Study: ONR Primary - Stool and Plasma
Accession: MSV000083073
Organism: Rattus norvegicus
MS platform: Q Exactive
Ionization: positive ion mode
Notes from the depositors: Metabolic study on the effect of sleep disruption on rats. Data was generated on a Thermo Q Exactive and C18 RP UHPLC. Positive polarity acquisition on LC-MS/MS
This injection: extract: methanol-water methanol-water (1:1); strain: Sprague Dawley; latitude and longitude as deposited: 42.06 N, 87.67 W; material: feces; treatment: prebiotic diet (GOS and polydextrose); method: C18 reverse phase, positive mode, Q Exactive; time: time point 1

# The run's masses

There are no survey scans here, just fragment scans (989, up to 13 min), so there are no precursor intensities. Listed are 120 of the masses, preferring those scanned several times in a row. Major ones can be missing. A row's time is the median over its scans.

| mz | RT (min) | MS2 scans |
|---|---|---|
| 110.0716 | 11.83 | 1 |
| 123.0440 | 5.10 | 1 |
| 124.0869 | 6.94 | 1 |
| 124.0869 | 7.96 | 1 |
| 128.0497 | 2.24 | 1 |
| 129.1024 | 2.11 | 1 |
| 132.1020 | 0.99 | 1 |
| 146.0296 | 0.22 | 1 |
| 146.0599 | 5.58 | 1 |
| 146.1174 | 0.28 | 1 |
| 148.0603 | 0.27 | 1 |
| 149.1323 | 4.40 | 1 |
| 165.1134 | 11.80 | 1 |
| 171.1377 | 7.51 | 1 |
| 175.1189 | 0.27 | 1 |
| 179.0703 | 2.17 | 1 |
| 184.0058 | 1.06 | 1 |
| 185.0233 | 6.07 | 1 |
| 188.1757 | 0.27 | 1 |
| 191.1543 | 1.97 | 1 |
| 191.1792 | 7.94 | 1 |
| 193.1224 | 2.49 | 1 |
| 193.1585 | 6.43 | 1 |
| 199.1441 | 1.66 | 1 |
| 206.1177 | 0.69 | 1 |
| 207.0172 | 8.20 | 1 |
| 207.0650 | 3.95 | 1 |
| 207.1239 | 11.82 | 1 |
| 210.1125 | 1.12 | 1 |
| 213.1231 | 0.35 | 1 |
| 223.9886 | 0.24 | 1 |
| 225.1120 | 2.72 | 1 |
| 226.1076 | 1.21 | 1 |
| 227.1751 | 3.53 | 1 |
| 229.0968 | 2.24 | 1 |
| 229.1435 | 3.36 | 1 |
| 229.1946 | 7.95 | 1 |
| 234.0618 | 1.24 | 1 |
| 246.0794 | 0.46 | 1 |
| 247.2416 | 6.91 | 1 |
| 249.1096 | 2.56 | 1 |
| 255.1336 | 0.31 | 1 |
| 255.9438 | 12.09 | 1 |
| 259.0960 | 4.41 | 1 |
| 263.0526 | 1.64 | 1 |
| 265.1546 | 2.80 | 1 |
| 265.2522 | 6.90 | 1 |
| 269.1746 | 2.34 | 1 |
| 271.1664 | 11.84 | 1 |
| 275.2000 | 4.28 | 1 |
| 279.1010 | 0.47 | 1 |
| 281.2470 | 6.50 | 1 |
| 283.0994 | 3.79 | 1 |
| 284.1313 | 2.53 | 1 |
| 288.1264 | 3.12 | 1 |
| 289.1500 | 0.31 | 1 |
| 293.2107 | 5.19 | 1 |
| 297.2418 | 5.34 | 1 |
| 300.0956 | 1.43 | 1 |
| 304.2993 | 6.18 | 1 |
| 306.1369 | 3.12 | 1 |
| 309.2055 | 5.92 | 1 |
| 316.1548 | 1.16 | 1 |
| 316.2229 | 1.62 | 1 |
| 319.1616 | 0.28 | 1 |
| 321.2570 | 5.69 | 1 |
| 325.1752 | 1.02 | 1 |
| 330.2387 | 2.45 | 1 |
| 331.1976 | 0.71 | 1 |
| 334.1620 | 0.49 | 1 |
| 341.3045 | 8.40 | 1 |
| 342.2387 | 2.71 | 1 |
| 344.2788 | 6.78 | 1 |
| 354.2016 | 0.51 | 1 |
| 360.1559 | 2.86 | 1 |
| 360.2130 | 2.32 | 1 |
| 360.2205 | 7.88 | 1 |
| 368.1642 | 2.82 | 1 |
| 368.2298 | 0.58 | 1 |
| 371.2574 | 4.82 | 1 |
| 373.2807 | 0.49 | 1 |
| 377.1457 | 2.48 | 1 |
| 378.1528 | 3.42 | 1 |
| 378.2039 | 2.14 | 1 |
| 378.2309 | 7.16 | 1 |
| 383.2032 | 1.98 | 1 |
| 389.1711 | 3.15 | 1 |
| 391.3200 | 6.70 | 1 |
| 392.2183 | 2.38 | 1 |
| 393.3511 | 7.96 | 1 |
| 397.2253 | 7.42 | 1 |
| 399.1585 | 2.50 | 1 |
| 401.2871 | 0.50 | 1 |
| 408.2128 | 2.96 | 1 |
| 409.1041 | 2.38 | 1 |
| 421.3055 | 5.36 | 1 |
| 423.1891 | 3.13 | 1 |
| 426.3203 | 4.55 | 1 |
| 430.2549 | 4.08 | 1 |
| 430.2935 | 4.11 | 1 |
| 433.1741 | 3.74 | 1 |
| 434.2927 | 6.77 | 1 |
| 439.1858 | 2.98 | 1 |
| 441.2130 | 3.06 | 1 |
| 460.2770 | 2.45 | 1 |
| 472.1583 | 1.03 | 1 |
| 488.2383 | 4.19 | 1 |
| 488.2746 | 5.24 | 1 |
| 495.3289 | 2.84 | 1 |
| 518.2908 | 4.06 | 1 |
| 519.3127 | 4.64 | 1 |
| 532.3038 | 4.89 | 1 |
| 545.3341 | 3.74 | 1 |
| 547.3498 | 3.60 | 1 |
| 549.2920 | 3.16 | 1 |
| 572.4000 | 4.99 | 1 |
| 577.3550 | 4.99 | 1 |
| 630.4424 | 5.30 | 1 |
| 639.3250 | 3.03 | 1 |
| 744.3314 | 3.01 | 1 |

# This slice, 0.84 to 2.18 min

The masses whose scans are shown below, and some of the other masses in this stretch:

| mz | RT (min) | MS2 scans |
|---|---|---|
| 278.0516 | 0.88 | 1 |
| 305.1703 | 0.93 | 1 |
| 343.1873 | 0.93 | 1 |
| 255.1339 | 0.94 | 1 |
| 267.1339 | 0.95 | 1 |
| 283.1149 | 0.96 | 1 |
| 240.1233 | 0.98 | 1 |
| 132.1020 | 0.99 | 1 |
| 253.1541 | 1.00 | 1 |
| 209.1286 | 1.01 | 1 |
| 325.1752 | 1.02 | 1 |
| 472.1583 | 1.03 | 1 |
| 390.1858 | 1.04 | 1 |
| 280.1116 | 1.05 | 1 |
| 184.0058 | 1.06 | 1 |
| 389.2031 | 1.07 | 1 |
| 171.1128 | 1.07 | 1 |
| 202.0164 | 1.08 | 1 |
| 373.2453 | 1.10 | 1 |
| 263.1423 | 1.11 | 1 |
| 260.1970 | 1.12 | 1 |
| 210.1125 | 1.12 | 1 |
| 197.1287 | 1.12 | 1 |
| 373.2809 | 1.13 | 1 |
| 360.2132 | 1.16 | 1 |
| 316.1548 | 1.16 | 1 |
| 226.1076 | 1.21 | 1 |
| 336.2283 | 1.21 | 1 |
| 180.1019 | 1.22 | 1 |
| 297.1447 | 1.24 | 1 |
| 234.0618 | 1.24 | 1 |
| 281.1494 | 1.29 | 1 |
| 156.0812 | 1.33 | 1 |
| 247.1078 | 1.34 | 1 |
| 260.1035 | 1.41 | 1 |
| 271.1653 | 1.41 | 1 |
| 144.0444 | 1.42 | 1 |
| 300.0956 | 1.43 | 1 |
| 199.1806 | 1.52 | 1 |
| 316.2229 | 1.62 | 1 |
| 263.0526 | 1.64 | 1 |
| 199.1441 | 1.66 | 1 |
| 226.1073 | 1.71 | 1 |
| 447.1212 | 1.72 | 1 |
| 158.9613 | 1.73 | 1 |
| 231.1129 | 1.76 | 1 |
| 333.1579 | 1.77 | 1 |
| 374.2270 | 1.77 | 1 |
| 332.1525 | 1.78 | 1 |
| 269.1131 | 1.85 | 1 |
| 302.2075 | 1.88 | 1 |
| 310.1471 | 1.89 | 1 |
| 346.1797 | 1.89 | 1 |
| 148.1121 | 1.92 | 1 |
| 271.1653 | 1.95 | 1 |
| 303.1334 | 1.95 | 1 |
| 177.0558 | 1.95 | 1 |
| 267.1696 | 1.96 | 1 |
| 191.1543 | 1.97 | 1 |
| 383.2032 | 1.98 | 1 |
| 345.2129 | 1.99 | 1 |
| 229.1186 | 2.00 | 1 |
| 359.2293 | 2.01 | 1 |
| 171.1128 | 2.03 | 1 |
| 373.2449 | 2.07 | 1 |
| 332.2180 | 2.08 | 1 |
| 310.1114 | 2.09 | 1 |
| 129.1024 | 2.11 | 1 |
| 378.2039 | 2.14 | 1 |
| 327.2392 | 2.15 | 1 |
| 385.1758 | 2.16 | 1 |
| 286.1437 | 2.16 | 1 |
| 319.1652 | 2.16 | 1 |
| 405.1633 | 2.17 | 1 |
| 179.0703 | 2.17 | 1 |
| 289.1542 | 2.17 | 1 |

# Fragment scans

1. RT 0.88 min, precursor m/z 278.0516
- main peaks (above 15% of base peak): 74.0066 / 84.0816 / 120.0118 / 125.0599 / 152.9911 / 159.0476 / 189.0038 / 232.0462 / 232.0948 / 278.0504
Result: C10H16NO4S2+; most likely C10H15NO4S2 as [M+H]+. No structure assigned. Class: Carboxylic acids and derivatives.
Peak formulas, by exact mass: 278.0504: precursor; 232.0462: C9H14NO2S2+; 189.0038: C7H9O2S2+; 159.0476: C7H11O2S+; 125.0599: C7H9O2+; 120.0118: C3H6NO2S+; 84.0816: C5H10N+; 74.0066: C2H4NS+
Structure candidates for C10H15NO4S2 [M+H]+, most likely first: NC(CSSCC1C(=O)CCCC1=O)C(=O)O (in silico) 0.15; not listed 0.85

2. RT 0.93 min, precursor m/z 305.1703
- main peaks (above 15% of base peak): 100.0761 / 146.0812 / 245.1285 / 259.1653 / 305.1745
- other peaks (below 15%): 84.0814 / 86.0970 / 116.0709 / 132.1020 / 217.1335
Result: C13H25N2O6+; most likely C13H24N2O6 as [M+H]+. No structure assigned.
Peak formulas, by exact mass: 305.1745: precursor; 259.1653: C12H23N2O4+; 146.0812: C6H12NO3+; 132.1020: C6H14NO2+; 116.0709: C5H10NO2+; 100.0761: C5H10NO+; 86.0970: C5H12N+; 84.0814: C5H10N+
Structure candidates for C13H24N2O6 [M+H]+, most likely first: CCC(C)C(NC(=O)C(NC(C)C(=O)O)C(C)O)C(=O)O (in silico) 0.05; CCC(C)C(NC(=O)C(C)NC(C(=O)O)C(C)O)C(=O)O (in silico) 0.05; not listed 0.90

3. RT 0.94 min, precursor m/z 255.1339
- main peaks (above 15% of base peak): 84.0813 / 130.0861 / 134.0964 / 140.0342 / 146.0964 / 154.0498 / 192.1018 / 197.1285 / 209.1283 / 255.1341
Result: C12H19N2O4+; most likely C12H18N2O4 as [M+H]+. No structure assigned.
Peak formulas, by exact mass: 255.1341: precursor; 209.1283: C11H17N2O2+; 197.1285: C10H17N2O2+; 192.1018: C11H14NO2+; 154.0498: C7H8NO3+; 146.0964: C10H12N+; 140.0342: C6H6NO3+; 134.0964: C9H12N+; 130.0861: C6H12NO2+; 84.0813: C5H10N+
Structure candidates for C12H18N2O4 [M+H]+, most likely first: pyrraline, NC(CCCCn1c(C=O)ccc1CO)C(=O)O 0.09; NC(CCCCn1cccc1C(=O)CO)C(=O)O (in silico) 0.05; not listed 0.86

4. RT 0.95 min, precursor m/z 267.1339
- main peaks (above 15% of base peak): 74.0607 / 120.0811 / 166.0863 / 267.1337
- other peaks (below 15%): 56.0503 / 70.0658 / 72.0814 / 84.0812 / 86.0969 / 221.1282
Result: [M+H]+, C13H18N2O4, C(Cc1ccccc1)(NC(=O)C(N)C(C)O)C(=O)O, H-Thr-Phe-OH [level 2] No standard was run, so an isomer is possible.
Peak formulas, by exact mass: 267.1337: precursor; 221.1282: C12H17N2O2+; 166.0863: C9H12NO2+ from *NC(Cc1ccccc1)C(=O)O; 120.0811: C8H10N+ phenylalanine immonium; 86.0969: C5H12N+; 84.0812: C5H10N+; 74.0607: C3H8NO+; 72.0814: C4H10N+; 70.0658: C4H8N+; 56.0503: C3H6N+

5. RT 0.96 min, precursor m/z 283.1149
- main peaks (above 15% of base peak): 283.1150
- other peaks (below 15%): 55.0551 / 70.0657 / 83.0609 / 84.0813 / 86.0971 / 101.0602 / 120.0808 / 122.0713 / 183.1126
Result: Small ions: 122.0713 C6H8N3+, 120.0808 C8H10N+, 101.0602 C5H9O2+, 83.0609 C4H7N2+, 70.0657 C4H8N+, 55.0551 C4H7+. Ranked ion formulas (unconfirmed): C10H15N6O4+ 0.49.

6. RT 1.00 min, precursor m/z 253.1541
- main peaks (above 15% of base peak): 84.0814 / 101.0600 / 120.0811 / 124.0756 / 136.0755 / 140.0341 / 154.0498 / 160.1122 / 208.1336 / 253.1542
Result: Tentative composition C13H21N2O3+.
Peak formulas, by exact mass: 253.1542: precursor; 208.1336: C12H18NO2+; 160.1122: C11H14N+; 154.0498: C7H8NO3+; 140.0341: C6H6NO3+; 136.0755: C8H10NO+; 124.0756: C7H10NO+; 120.0811: C8H10N+; 101.0600: C5H9O2+; 84.0814: C5H10N+

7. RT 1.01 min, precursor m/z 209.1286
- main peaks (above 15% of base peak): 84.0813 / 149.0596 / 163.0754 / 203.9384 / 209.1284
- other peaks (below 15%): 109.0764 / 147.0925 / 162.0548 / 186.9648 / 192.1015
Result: Ion formula C11H17N2O2+; adduct and structure open.
Peak formulas, by exact mass: 209.1284: precursor; 192.1015: C11H14NO2+; 163.0754: C10H11O2+; 149.0596: C9H9O2+; 147.0925: C9H11N2+; 109.0764: C6H9N2+; 84.0813: C5H10N+

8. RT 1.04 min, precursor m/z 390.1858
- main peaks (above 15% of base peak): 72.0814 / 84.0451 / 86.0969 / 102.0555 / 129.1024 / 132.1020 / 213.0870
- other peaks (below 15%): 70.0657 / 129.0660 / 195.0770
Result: Tentatively Glu-Glu-Ile, CCC(C)C(NC(=O)C(CCC(=O)O)NC(=O)C(N)CCC(=O)O)C(=O)O or a related isomer (C16H27N3O8, [M+H]+).
Peak formulas, by exact mass: 213.0870: C9H13N2O4+; 195.0770: C9H11N2O3+; 132.1020: C6H14NO2+; 129.1024: C6H13N2O+; 129.0660: C5H9N2O2+; 102.0555: C4H8NO2+; 86.0969: C5H12N+; 84.0451: C4H6NO+; 72.0814: C4H10N+; 70.0657: C4H8N+
Structure candidates for C16H27N3O8 [M+H]+, most likely first: Glu-Glu-Ile, CCC(C)C(NC(=O)C(CCC(=O)O)NC(=O)C(N)CCC(=O)O)C(=O)O 0.11; Glu-Glu-Leu, CC(C)CC(NC(=O)C(CCC(=O)O)NC(=O)C(N)CCC(=O)O)C(=O)O 0.08; not listed 0.81

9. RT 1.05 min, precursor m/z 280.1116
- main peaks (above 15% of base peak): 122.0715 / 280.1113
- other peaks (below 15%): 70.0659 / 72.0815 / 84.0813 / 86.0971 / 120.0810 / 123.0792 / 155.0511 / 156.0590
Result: Ranked ion formulas (unconfirmed): C13H18N3O2S+ 0.78. If right, neutral C13H17N3O2S, [M+H]+. Assuming C13H18N3O2S+: assigned ions: 156.0590 C6H10N3S+, 122.0715 C6H8N3+, 120.0810 C8H10N+, 86.0971 C5H12N+, 84.0813 C5H10N+, 72.0815 C4H10N+, 70.0659 C4H8N+.

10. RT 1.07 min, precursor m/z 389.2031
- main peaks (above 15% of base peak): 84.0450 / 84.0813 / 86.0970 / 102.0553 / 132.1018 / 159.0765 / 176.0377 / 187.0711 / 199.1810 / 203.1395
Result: C16H29N4O7+; most likely C16H28N4O7 as [M+H]+. No structure assigned.
Peak formulas, by exact mass: 203.1395: C9H19N2O3+; 199.1810: C11H23N2O+; 187.0711: C7H11N2O4+; 159.0765: C6H11N2O3+; 132.1018: C6H14NO2+; 102.0553: C4H8NO2+; 86.0970: C5H12N+; 84.0813: C5H10N+; 84.0450: C4H6NO+

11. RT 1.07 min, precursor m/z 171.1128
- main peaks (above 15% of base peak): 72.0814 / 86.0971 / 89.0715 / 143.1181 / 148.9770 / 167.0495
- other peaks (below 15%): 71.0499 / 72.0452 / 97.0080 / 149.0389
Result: Ion formula C8H15N2O2+; adduct and structure open.
Peak formulas, by exact mass: 143.1181: C7H15N2O+; 89.0715: C3H9N2O+; 86.0971: C5H12N+; 72.0814: C4H10N+; 72.0452: C3H6NO+; 71.0499: C4H7O+
Structure candidates for C8H14N2O2 [M+H]+, most likely first: 2-methyl-5-propan-2-yl-2,5-dihydropyrazine-3,6-diol, CC1N=C(O)C(C(C)C)N=C1O 0.13; not listed 0.87

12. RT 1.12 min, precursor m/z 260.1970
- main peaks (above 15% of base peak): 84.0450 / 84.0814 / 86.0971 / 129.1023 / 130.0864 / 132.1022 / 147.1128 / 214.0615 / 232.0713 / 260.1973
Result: C12H26N3O3+; most likely C12H25N3O3 as [M+H]+. No structure assigned. Class: Carboxylic acids and derivatives.
Peak formulas, by exact mass: 260.1973: precursor; 147.1128: C6H15N2O2+; 132.1022: C6H14NO2+; 130.0864: C6H12NO2+; 129.1023: C6H13N2O+; 86.0971: C5H12N+; 84.0814: C5H10N+; 84.0450: C4H6NO+

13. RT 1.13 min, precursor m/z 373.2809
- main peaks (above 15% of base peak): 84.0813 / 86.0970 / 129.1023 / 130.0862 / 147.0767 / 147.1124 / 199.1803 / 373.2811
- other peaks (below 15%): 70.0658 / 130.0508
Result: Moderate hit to isoleucylisoleucyllysine, CCC(C)C(N)C(=O)NC(C(=O)NC(CCCCN)C(=O)O)C(C)CC; C18H36N4O4 as [M+H]+. The formula is firmer than the structure.
Peak formulas, by exact mass: 373.2811: precursor; 199.1803: C11H23N2O+; 147.1124: C6H15N2O2+; 130.0862: C6H12NO2+; 130.0508: C5H8NO3+; 129.1023: C6H13N2O+; 86.0970: C5H12N+; 84.0813: C5H10N+; 70.0658: C4H8N+

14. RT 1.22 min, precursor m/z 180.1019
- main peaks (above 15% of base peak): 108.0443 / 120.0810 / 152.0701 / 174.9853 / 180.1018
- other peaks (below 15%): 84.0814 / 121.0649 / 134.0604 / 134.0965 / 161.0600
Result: C10H14NO2+; most likely C10H13NO2 as [M+H]+. No structure assigned.
Peak formulas, by exact mass: 180.1018: precursor; 152.0701: C8H10NO2+; 134.0965: C9H12N+; 134.0604: C8H8NO+; 121.0649: C8H9O+; 120.0810: C8H10N+; 108.0443: C6H6NO+; 84.0814: C5H10N+

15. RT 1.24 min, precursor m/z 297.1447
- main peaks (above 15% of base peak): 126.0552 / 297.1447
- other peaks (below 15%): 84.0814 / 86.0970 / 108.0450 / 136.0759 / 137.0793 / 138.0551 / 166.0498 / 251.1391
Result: C14H21N2O5+; most likely C14H20N2O5 as [M+H]+. No structure assigned. Class: Carboxylic acids and derivatives.
Peak formulas, by exact mass: 297.1447: precursor; 251.1391: C13H19N2O3+; 166.0498: C8H8NO3+; 138.0551: C7H8NO2+; 136.0759: C8H10NO+; 126.0552: C6H8NO2+; 108.0450: C6H6NO+; 86.0970: C5H12N+; 84.0814: C5H10N+

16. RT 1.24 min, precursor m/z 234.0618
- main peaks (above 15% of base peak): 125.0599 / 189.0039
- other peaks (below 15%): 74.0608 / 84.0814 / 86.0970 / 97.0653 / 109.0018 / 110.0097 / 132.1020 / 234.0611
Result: Losses from the precursor: C2H7N to 189.0039. Ranked ion formulas (unconfirmed): C9H16NO2S2+ 0.66. If right, neutral C9H15NO2S2, [M+H]+. Assuming C9H16NO2S2+: assigned product ions: 189.0039 C7H9O2S2+, 132.1020 C6H14NO2+, 125.0599 C7H9O2+, 110.0097 C2H8NS2+, 97.0653 C6H9O+, 86.0970 C5H12N+, 84.0814 C5H10N+, 74.0608 C3H8NO+.

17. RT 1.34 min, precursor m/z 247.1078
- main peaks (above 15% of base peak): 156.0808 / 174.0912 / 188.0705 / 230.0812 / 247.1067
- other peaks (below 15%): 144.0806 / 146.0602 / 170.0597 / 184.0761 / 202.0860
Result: C13H15N2O3+; most likely C13H14N2O3 as [M+H]+. No structure assigned.
Peak formulas, by exact mass: 247.1067: precursor; 230.0812: C13H12NO3+; 202.0860: C12H12NO2+; 188.0705: C11H10NO2+; 184.0761: C12H10NO+; 174.0912: C11H12NO+; 170.0597: C11H8NO+; 156.0808: C11H10N+; 146.0602: C9H8NO+; 144.0806: C10H10N+
Structure candidates for C13H14N2O3 [M+H]+, most likely first: O=C(O)C1Cc2c([nH]c3ccccc23)C(CO)N1 0.43; 2-amino-5-(1H-indol-3-yl)-4-oxopentanoic acid, NC(CC(=O)Cc1c[nH]c2ccccc12)C(=O)O 0.04; not listed 0.53

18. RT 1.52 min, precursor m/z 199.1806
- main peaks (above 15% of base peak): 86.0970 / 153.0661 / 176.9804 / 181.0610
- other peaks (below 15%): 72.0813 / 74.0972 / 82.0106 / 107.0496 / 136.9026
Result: Tentative composition C11H23N2O+.
Peak formulas, by exact mass: 107.0496: C7H7O+; 86.0970: C5H12N+; 74.0972: C4H12N+; 72.0813: C4H10N+

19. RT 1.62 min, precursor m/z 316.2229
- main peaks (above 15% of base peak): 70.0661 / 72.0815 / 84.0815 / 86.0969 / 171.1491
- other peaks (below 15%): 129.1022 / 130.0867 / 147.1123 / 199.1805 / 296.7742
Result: C15H30N3O4+; most likely C15H29N3O4 as [M+H]+. No structure assigned.
Peak formulas, by exact mass: 199.1805: C11H23N2O+; 171.1491: C9H19N2O+; 147.1123: C6H15N2O2+; 130.0867: C6H12NO2+; 129.1022: C6H13N2O+; 86.0969: C5H12N+; 84.0815: C5H10N+; 72.0815: C4H10N+; 70.0661: C4H8N+
Structure candidates for C15H29N3O4 [M+H]+, most likely first: CC(C)C(N)C(=O)NC(C(=O)NC(C(=O)O)C(C)C)C(C)C 0.25; not listed 0.75

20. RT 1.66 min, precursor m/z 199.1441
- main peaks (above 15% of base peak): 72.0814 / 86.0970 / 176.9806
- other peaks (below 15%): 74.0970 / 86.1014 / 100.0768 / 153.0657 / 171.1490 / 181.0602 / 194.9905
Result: Ion formula C10H19N2O2+; adduct and structure open. Another ion of the same compound would help confirm this.
Peak formulas, by exact mass: 171.1490: C9H19N2O+; 86.0970: C5H12N+; 74.0970: C4H12N+; 72.0814: C4H10N+

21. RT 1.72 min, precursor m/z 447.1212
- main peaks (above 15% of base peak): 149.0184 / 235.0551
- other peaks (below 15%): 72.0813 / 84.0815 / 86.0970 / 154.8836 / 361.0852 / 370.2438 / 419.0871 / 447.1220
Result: Small ions: 86.0970 C5H12N+, 84.0815 C5H10N+, 72.0813 C4H10N+.

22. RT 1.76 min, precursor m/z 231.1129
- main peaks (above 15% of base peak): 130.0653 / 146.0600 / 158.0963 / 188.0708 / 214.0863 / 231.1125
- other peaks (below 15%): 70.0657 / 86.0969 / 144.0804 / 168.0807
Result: C13H14N2O2, seen as [M+H]+. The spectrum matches Tetrahydroharman-3-carboxylic acid, CC1NC(C(=O)O)Cc2c1[nH]c1ccccc21 (MSI level 2).
Peak formulas, by exact mass: 231.1125: precursor; 214.0863: C13H12NO2+; 188.0708: C11H10NO2+; 168.0807: C12H10N+; 158.0963: C11H12N+; 146.0600: C9H8NO+; 144.0804: C10H10N+; 130.0653: C9H8N+ indolylmethyl (quinolinium)

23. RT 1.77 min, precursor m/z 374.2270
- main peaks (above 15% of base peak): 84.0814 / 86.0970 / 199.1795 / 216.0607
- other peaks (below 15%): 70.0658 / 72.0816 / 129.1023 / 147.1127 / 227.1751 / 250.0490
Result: Tentatively Ile-Ile-Glu, CCC(C)C(N)C(=O)NC(C(=O)NC(CCC(=O)O)C(=O)O)C(C)CC or a related isomer (C17H31N3O6, [M+H]+).
Peak formulas, by exact mass: 227.1751: C12H23N2O2+; 147.1127: C6H15N2O2+; 129.1023: C6H13N2O+; 86.0970: C5H12N+; 84.0814: C5H10N+; 72.0816: C4H10N+; 70.0658: C4H8N+
Structure candidates for C17H31N3O6 [M+H]+, most likely first: Ile-Ile-Glu, CCC(C)C(N)C(=O)NC(C(=O)NC(CCC(=O)O)C(=O)O)C(C)CC 0.16; Leu-Leu-Glu, CC(C)CC(N)C(=O)NC(CC(C)C)C(=O)NC(CCC(=O)O)C(=O)O 0.10; Ile-Leu-Glu, CCC(C)C(N)C(=O)NC(CC(C)C)C(=O)NC(CCC(=O)O)C(=O)O 0.07; Leu-Ile-Glu, CCC(C)C(NC(=O)C(N)CC(C)C)C(=O)NC(CCC(=O)O)C(=O)O 0.05; not listed 0.62

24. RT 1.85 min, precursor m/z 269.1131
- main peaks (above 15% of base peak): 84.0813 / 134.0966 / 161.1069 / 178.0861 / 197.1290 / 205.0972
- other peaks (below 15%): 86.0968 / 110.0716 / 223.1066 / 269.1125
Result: C12H17N2O5+; most likely C12H16N2O5 as [M+H]+. No structure assigned.
Peak formulas, by exact mass: 269.1125: precursor; 205.0972: C11H13N2O2+; 197.1290: C10H17N2O2+; 178.0861: C10H12NO2+; 161.1069: C10H13N2+; 134.0966: C9H12N+; 86.0968: C5H12N+; 84.0813: C5H10N+
Structure candidates for C12H16N2O5 [M+H]+, most likely first: NC(CCCCn1c(C=O)ccc1C(=O)O)C(=O)O (in silico) 0.18; not listed 0.82

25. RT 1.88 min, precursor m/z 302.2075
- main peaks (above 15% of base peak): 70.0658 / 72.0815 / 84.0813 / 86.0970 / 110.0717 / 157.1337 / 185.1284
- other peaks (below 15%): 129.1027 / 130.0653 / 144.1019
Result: C14H28N3O4+; most likely C14H27N3O4 as [M+H]+. No structure assigned.
Peak formulas, by exact mass: 185.1284: C9H17N2O2+; 157.1337: C8H17N2O+; 144.1019: C7H14NO2+; 130.0653: C9H8N+; 129.1027: C6H13N2O+; 110.0717: C5H8N3+; 86.0970: C5H12N+; 84.0813: C5H10N+; 72.0815: C4H10N+; 70.0658: C4H8N+
Structure candidates for C14H27N3O4 [M+H]+, most likely first: Ala-Ile-Val, CCC(C)C(NC(=O)C(C)N)C(=O)NC(C(=O)O)C(C)C 0.10; Ala-Leu-Val, CC(C)CC(NC(=O)C(C)N)C(=O)NC(C(=O)O)C(C)C 0.05; not listed 0.85

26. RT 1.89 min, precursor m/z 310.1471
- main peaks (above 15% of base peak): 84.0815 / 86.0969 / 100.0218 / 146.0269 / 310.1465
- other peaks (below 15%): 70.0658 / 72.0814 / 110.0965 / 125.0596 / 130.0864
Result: Level 4: C16H23NO3S | [M+H]+.
Peak formulas, by exact mass: 310.1465: precursor; 146.0269: C5H8NO2S+; 130.0864: C6H12NO2+; 125.0596: C7H9O2+; 110.0965: C7H12N+; 100.0218: C4H6NS+; 86.0969: C5H12N+; 84.0815: C5H10N+; 72.0814: C4H10N+; 70.0658: C4H8N+

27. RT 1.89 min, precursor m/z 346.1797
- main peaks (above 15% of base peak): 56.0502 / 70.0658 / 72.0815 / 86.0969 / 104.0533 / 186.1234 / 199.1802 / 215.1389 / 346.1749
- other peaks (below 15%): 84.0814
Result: C15H28N3O4S+; most likely C15H27N3O4S as [M+H]+. No structure assigned.
Peak formulas, by exact mass: 215.1389: C10H19N2O3+; 199.1802: C11H23N2O+; 186.1234: C8H16N3O2+; 104.0533: C4H10NS+; 86.0969: C5H12N+; 84.0814: C5H10N+; 72.0815: C4H10N+; 70.0658: C4H8N+; 56.0502: C3H6N+
Structure candidates for C15H27N3O4S [M+H]+, most likely first: Met-Pro-Val, CSCCC(N)C(=O)N1CCCC1C(=O)NC(C(=O)O)C(C)C 0.32; not listed 0.68

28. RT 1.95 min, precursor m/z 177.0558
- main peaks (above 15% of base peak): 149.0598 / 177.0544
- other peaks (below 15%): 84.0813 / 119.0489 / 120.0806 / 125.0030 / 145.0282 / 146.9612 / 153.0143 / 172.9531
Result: No confident match or formula.

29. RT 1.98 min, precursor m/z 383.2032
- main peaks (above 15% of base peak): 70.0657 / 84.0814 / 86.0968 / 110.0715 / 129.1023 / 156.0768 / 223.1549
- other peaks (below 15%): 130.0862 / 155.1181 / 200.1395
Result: Tentative composition C16H27N6O5+.
Peak formulas, by exact mass: 200.1395: C9H18N3O2+; 156.0768: C6H10N3O2+; 155.1181: C8H15N2O+; 130.0862: C6H12NO2+; 129.1023: C6H13N2O+; 110.0715: C5H8N3+; 86.0968: C5H12N+; 84.0814: C5H10N+; 70.0657: C4H8N+
Structure candidates for C16H26N6O5 [M+H]+, most likely first: CCC(C)C(NC(=O)C(N)CC(N)=O)C(=O)NC(Cc1cnc[nH]1)C(=O)O 0.20; CC(C)CC(NC(=O)C(N)CC(N)=O)C(=O)NC(Cc1cnc[nH]1)C(=O)O 0.06; not listed 0.74

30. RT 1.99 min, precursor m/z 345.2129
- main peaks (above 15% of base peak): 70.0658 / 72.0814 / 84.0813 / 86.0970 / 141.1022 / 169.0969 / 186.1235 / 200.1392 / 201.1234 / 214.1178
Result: C15H29N4O5+; most likely C15H28N4O5 as [M+H]+. No structure assigned.
Peak formulas, by exact mass: 201.1234: C9H17N2O3+; 200.1392: C9H18N3O2+; 186.1235: C8H16N3O2+; 169.0969: C8H13N2O2+; 141.1022: C7H13N2O+; 86.0970: C5H12N+; 84.0813: C5H10N+; 72.0814: C4H10N+; 70.0658: C4H8N+
Structure candidates for C15H28N4O5 [M+H]+, most likely first: Asn-Val-Ile, CCC(C)C(NC(=O)C(NC(=O)C(N)CC(N)=O)C(C)C)C(=O)O 0.16; Asn-Val-Leu, CC(C)CC(NC(=O)C(NC(=O)C(N)CC(N)=O)C(C)C)C(=O)O 0.06; not listed 0.78

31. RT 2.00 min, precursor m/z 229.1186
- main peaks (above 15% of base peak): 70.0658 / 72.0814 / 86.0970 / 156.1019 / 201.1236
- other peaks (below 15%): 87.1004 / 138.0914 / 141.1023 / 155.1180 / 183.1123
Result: Ion formula C10H17N2O4+; adduct and structure open. Class: Carboxylic acids and derivatives.
Peak formulas, by exact mass: 201.1236: C9H17N2O3+; 183.1123: C9H15N2O2+; 156.1019: C8H14NO2+; 155.1180: C8H15N2O+; 141.1023: C7H13N2O+; 138.0914: C8H12NO+; 86.0970: C5H12N+; 72.0814: C4H10N+; 70.0658: C4H8N+
Structure candidates, most likely first: CC(C)CC1NC(=O)C(CC(=O)O)NC1=O as [M+H]+ 0.10; Asp-Ile, CCC(C)C(NC(=O)C(N)CC(=O)O)C(=O)O as [M+H-H2O]+ 0.05; aspartylleucine, CC(C)CC(NC(=O)C(N)CC(=O)O)C(=O)O as [M+H-H2O]+ 0.04; not listed 0.81

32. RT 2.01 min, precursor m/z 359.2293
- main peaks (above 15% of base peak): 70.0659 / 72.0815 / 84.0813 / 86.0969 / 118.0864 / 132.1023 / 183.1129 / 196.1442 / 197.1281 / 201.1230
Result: Tentatively Gln-Val-Leu, CC(C)CC(NC(=O)C(NC(=O)C(N)CCC(N)=O)C(C)C)C(=O)O or a related isomer (C16H30N4O5, [M+H]+).
Peak formulas, by exact mass: 201.1230: C9H17N2O3+; 197.1281: C10H17N2O2+; 196.1442: C10H18N3O+; 183.1129: C9H15N2O2+; 132.1023: C6H14NO2+; 118.0864: C5H12NO2+; 86.0969: C5H12N+; 84.0813: C5H10N+; 72.0815: C4H10N+; 70.0659: C4H8N+
Structure candidates for C16H30N4O5 [M+H]+, most likely first: Gln-Val-Leu, CC(C)CC(NC(=O)C(NC(=O)C(N)CCC(N)=O)C(C)C)C(=O)O 0.32; Gln-Val-Ile, CCC(C)C(NC(=O)C(NC(=O)C(N)CCC(N)=O)C(C)C)C(=O)O 0.12; not listed 0.56

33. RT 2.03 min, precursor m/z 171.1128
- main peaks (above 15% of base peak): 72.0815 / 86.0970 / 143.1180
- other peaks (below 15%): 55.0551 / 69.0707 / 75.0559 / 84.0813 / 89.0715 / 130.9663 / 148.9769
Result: Ion formula C8H15N2O2+; adduct and structure open.
Peak formulas, by exact mass: 143.1180: C7H15N2O+; 89.0715: C3H9N2O+; 86.0970: C5H12N+; 84.0813: C5H10N+; 75.0559: C2H7N2O+; 72.0815: C4H10N+; 69.0707: C5H9+; 55.0551: C4H7+

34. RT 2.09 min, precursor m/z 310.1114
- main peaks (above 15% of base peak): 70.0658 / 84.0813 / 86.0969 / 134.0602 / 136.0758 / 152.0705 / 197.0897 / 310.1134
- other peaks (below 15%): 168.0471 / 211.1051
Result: Small ions: 136.0758 C8H10NO+, 86.0969 C5H12N+, 84.0813 C5H10N+, 70.0658 C4H8N+.

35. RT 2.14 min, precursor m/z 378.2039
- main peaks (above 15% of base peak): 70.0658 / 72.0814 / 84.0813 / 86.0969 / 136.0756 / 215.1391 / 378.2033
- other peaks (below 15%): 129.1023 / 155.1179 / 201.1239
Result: C19H28N3O5+; most likely C19H27N3O5 as [M+H]+. No structure assigned.
Peak formulas, by exact mass: 378.2033: precursor; 215.1391: C10H19N2O3+; 201.1239: C9H17N2O3+; 155.1179: C8H15N2O+; 136.0756: C8H10NO+; 129.1023: C6H13N2O+; 86.0969: C5H12N+; 84.0813: C5H10N+; 72.0814: C4H10N+; 70.0658: C4H8N+

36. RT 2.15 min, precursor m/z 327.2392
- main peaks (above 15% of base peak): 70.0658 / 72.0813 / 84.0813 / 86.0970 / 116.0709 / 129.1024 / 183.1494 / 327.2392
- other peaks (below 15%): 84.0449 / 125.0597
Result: Small ions: 129.1024 C6H13N2O+, 116.0709 C5H10NO2+, 86.0970 C5H12N+, 84.0813 C5H10N+, 84.0449 C4H6NO+, 72.0813 C4H10N+, 70.0658 C4H8N+. Ranked ion formulas (unconfirmed): C16H31N4O3+ 0.37.

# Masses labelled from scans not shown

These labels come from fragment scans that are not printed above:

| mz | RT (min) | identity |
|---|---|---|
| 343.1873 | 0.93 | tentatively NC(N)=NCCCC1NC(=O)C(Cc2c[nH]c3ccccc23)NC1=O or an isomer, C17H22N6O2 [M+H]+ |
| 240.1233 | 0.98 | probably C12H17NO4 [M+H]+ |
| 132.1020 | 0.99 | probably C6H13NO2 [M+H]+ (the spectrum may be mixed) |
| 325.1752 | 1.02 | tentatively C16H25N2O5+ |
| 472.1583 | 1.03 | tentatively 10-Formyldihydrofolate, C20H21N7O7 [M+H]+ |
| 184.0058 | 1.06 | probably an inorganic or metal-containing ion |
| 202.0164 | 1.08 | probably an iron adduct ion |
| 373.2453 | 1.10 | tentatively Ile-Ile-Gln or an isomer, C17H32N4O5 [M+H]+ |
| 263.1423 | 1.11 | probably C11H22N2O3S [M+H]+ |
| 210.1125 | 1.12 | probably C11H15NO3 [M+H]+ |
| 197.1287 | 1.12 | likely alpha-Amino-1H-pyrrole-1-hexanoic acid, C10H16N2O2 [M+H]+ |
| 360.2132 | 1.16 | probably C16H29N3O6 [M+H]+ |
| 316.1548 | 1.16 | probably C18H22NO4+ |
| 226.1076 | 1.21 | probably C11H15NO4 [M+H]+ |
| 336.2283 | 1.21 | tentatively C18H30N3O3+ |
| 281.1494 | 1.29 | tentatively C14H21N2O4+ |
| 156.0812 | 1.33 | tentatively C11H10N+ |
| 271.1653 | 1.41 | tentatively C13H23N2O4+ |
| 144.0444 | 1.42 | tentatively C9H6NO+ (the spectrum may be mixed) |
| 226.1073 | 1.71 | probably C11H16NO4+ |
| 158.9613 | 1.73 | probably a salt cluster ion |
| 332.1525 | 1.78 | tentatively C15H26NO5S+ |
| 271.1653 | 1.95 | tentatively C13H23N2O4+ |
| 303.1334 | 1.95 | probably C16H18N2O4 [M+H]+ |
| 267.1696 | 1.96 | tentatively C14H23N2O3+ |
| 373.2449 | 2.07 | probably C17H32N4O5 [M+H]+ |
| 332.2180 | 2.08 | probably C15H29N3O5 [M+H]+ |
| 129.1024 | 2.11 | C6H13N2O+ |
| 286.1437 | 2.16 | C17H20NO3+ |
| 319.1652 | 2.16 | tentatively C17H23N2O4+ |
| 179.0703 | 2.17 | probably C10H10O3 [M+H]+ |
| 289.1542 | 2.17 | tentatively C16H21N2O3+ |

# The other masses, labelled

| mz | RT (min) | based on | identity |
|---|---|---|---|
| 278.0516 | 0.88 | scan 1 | probably C10H15NO4S2 [M+H]+ |
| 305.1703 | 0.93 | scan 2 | probably C13H24N2O6 [M+H]+ |
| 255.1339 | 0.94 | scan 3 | probably C12H18N2O4 [M+H]+ |
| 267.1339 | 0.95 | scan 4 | putatively H-Thr-Phe-OH, C13H18N2O4 [M+H]+ |
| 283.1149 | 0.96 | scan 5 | unknown |
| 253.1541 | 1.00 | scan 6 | tentatively C13H21N2O3+ |
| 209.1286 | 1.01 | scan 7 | C11H17N2O2+ |
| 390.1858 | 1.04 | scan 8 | tentatively Glu-Glu-Ile or an isomer, C16H27N3O8 [M+H]+ |
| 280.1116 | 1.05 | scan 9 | unknown |
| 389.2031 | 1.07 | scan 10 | probably C16H28N4O7 [M+H]+ |
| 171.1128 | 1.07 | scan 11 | C8H15N2O2+ |
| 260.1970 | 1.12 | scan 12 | probably C12H25N3O3 [M+H]+ |
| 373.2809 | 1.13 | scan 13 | tentatively isoleucylisoleucyllysine or an isomer, C18H36N4O4 [M+H]+ |
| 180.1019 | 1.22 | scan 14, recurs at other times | probably C10H13NO2 [M+H]+ (perhaps background, or a peak's tail) |
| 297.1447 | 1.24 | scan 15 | probably C14H20N2O5 [M+H]+ |
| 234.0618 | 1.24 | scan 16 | unknown |
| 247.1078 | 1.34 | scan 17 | probably C13H14N2O3 [M+H]+ |
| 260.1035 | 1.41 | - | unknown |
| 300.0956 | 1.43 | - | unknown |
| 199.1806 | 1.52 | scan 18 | tentatively C11H23N2O+ |
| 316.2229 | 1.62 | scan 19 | probably C15H29N3O4 [M+H]+ |
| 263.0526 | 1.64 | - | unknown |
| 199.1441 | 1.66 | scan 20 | probably C10H19N2O2+ |
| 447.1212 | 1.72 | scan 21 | unknown |
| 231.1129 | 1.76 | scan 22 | putatively Tetrahydroharman-3-carboxylic acid, C13H14N2O2 [M+H]+ |
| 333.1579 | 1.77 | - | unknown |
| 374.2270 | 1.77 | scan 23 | tentatively Ile-Ile-Glu or an isomer, C17H31N3O6 [M+H]+ |
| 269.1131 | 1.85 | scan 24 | probably C12H16N2O5 [M+H]+ |
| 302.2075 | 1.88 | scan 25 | probably C14H27N3O4 [M+H]+ |
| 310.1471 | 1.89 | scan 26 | probably C16H23NO3S [M+H]+ |
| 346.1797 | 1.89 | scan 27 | probably C15H27N3O4S [M+H]+ |
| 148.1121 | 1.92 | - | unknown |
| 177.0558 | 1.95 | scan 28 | unknown |
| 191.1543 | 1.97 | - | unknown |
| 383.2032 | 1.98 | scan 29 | tentatively C16H27N6O5+ |
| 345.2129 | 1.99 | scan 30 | probably C15H28N4O5 [M+H]+ |
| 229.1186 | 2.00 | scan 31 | C10H17N2O4+ |
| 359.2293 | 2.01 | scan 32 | tentatively Gln-Val-Leu or an isomer, C16H30N4O5 [M+H]+ |
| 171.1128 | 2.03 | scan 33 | C8H15N2O2+ |
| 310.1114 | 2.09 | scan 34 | unknown |
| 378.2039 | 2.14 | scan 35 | probably C19H27N3O5 [M+H]+ |
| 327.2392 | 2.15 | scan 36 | unknown |
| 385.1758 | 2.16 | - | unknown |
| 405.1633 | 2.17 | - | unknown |